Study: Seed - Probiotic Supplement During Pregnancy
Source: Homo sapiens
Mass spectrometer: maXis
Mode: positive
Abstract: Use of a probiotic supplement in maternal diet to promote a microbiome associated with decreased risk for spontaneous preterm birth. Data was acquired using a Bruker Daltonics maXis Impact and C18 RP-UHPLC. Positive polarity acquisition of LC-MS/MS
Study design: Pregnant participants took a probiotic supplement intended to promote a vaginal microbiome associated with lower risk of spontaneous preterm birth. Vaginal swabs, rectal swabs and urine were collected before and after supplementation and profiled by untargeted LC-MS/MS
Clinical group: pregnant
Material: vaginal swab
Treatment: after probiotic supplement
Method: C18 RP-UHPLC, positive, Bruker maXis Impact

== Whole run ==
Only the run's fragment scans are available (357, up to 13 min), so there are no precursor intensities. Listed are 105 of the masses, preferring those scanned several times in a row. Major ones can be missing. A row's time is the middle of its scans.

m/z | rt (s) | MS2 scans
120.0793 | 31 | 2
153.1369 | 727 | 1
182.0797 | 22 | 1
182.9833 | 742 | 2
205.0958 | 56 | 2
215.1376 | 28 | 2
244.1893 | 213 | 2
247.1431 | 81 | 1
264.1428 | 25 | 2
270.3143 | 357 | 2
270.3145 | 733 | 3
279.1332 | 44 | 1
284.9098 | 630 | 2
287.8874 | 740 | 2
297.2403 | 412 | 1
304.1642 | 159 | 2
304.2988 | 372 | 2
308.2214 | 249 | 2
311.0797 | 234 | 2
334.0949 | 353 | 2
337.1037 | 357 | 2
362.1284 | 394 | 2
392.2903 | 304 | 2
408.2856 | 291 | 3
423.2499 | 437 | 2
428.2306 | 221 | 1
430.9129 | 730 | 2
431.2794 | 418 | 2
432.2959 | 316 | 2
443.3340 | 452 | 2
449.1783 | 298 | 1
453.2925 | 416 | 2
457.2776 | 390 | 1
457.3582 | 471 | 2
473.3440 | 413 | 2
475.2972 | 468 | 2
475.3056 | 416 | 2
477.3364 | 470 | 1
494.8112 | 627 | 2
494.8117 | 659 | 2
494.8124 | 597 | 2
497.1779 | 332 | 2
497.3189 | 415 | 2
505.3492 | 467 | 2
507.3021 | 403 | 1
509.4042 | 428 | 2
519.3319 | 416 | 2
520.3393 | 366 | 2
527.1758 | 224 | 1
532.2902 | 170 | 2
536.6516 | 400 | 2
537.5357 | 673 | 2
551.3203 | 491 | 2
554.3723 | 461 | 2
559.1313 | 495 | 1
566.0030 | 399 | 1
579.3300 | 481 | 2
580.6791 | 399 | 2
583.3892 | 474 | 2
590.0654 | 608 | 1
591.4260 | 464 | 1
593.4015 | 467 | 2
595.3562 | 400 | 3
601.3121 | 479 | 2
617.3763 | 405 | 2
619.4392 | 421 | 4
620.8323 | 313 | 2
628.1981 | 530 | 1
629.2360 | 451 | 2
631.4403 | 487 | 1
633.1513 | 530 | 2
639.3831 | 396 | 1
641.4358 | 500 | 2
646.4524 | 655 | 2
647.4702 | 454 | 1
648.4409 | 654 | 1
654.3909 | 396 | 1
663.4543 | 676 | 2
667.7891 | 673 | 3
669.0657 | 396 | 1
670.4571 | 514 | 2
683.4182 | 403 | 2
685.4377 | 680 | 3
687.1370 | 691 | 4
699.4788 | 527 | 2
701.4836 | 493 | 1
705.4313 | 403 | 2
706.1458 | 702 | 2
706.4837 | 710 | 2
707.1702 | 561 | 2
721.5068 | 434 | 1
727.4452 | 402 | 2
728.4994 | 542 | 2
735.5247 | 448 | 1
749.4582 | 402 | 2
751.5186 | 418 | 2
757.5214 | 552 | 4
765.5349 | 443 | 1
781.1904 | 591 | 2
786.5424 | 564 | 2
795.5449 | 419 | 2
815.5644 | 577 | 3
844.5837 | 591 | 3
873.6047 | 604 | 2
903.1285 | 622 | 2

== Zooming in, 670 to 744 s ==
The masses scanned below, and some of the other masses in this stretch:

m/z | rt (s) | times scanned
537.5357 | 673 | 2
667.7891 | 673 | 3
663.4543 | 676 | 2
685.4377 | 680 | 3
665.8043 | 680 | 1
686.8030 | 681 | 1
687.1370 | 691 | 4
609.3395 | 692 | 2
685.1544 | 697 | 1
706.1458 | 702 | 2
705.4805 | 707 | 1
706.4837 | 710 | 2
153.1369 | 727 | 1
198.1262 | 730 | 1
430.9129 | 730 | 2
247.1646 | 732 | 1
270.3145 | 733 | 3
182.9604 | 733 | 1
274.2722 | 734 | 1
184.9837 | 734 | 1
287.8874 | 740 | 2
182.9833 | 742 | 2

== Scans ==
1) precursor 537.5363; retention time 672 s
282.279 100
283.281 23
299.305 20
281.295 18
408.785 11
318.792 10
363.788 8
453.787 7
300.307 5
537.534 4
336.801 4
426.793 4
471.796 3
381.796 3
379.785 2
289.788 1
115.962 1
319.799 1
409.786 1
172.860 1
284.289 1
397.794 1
[M+H]+ of C34H68N2O2; a weak lead is N-[2-(hexadecanoylamino)ethyl]hexadecanamide, CCCCCCCCCCCCCCCC(=O)NCCNC(=O)CCCCCCCCCCCCCCC or something close to it. (p = 0.66). Likely class: Fatty Acyls.
Fragment ions:
  281.295 = C18H37N2+
  282.279 = C18H36NO+
  299.305 = C18H39N2O+
  537.534 = C34H69N2O2+ precursor

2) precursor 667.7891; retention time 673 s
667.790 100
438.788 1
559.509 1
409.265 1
Reads as inorganic or metal-containing ion. A better scan would help confirm this. (p = 0.71)

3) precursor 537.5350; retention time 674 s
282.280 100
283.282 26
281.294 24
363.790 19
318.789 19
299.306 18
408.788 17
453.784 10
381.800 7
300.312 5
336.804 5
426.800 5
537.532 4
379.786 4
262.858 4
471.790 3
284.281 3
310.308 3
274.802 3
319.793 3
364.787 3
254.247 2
Ion formula C34H69N2O2+; adduct and structure open.

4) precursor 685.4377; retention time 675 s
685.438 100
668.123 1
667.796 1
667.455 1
Ion formula C42H63NaO4P+; adduct and structure open. This ion alone may not settle the call.

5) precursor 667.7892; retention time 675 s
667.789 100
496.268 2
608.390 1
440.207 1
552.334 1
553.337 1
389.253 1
Reads as inorganic or metal-containing ion. A better scan would help confirm this. (p = 0.61)

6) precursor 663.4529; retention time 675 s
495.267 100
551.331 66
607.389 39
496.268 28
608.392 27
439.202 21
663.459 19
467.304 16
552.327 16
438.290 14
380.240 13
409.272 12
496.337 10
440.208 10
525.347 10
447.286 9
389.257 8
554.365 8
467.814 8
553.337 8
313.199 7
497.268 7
Ion formula C42H64O4P+; adduct and structure open. A better scan would help confirm this.

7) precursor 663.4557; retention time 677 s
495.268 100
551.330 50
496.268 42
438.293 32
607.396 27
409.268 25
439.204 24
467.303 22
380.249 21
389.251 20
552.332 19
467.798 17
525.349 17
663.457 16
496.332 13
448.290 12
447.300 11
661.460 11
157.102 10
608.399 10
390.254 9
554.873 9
Ion formula C42H64O4P+; adduct and structure open.

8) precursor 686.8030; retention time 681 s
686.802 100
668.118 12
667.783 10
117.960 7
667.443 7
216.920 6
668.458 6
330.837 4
Reads as inorganic or metal-containing ion. A better scan would help confirm this. (p = 0.64)

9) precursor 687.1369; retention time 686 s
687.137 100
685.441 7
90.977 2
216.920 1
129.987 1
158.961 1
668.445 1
Reads as inorganic or metal-containing ion. A better scan would help confirm this. (p = 0.74)

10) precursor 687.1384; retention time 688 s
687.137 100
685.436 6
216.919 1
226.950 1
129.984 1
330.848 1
Reads as inorganic or metal-containing ion. A better scan would help confirm this. (p = 0.78)

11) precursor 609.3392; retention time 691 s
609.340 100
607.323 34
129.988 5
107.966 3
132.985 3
Tentative composition C34H50NaO8+. A better scan would help confirm this.

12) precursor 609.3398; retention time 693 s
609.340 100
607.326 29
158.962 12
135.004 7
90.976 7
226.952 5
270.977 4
Tentative composition C34H50NaO8+. A better scan would help confirm this.

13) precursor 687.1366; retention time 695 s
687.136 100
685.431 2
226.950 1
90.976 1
Reads as inorganic or metal-containing ion. A better scan would help confirm this. (p = 0.77)

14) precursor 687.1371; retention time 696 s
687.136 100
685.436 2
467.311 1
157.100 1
Reads as inorganic or metal-containing ion. A better scan would help confirm this. (p = 0.73)

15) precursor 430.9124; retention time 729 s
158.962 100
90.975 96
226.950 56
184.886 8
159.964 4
Reads as salt cluster ion. (p = 0.80)

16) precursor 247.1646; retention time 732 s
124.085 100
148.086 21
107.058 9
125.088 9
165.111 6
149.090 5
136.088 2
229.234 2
Tentative composition C12H19N6+. (p = 0.74).
Fragment ions:
  107.058 = C6H7N2+
  124.085 = C6H10N3+
  148.086 = C8H10N3+ (loss of C4H9N3)
  165.111 = C8H13N4+ (loss of C4H6N2)

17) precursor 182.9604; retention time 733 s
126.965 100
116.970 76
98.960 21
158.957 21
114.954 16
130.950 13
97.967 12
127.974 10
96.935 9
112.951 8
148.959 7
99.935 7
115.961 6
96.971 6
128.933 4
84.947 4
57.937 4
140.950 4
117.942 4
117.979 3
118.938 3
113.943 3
Reads as inorganic or metal-containing ion. (p = 0.80)

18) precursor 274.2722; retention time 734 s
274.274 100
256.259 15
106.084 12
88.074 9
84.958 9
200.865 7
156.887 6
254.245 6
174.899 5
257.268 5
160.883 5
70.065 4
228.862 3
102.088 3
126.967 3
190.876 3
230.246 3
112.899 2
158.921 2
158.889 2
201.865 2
Ion formula C16H36NO2+; adduct and structure open.

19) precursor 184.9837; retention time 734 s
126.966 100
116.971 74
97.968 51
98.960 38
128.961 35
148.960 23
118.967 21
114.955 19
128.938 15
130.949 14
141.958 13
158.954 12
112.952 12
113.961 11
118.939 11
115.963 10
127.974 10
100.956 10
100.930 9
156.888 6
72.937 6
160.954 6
Reads as inorganic or metal-containing ion. (p = 0.80)

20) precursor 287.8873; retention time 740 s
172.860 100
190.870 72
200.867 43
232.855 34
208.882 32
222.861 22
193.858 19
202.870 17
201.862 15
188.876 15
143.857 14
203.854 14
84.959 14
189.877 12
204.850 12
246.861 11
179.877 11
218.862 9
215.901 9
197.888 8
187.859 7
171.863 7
Reads as inorganic or metal-containing ion. (p = 0.80)

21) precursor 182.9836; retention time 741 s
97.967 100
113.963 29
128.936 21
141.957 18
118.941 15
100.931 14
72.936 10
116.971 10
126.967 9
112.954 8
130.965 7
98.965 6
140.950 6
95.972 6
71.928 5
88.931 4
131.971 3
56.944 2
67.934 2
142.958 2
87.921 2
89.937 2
Reads as inorganic or metal-containing ion. (p = 0.80)

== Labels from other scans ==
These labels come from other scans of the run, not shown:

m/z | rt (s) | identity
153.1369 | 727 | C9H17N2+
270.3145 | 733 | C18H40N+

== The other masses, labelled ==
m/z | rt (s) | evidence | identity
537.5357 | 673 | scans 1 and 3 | tentatively N-[2-(hexadecanoylamino)ethyl]hexadecanamide or an isomer, C34H68N2O2 [M+H]+, usually a lab contaminant
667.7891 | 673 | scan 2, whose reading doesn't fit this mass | unknown
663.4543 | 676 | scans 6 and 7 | probably C42H64O4P+
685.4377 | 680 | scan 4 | probably C42H63NaO4P+
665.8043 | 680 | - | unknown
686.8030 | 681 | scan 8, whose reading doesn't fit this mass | unknown
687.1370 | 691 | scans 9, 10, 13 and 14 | probably an inorganic or metal-containing ion
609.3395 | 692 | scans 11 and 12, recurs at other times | tentatively C34H50NaO8+ (perhaps background, or a peak's tail)
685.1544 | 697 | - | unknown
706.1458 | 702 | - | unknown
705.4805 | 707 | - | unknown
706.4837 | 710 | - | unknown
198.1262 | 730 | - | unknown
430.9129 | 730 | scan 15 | probably a salt cluster ion
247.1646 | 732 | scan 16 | tentatively C12H19N6+
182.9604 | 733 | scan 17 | probably an inorganic or metal-containing ion
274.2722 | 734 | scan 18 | probably C16H36NO2+
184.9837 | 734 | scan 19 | probably an inorganic or metal-containing ion
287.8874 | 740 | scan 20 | probably an inorganic or metal-containing ion
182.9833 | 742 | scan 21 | probably an inorganic or metal-containing ion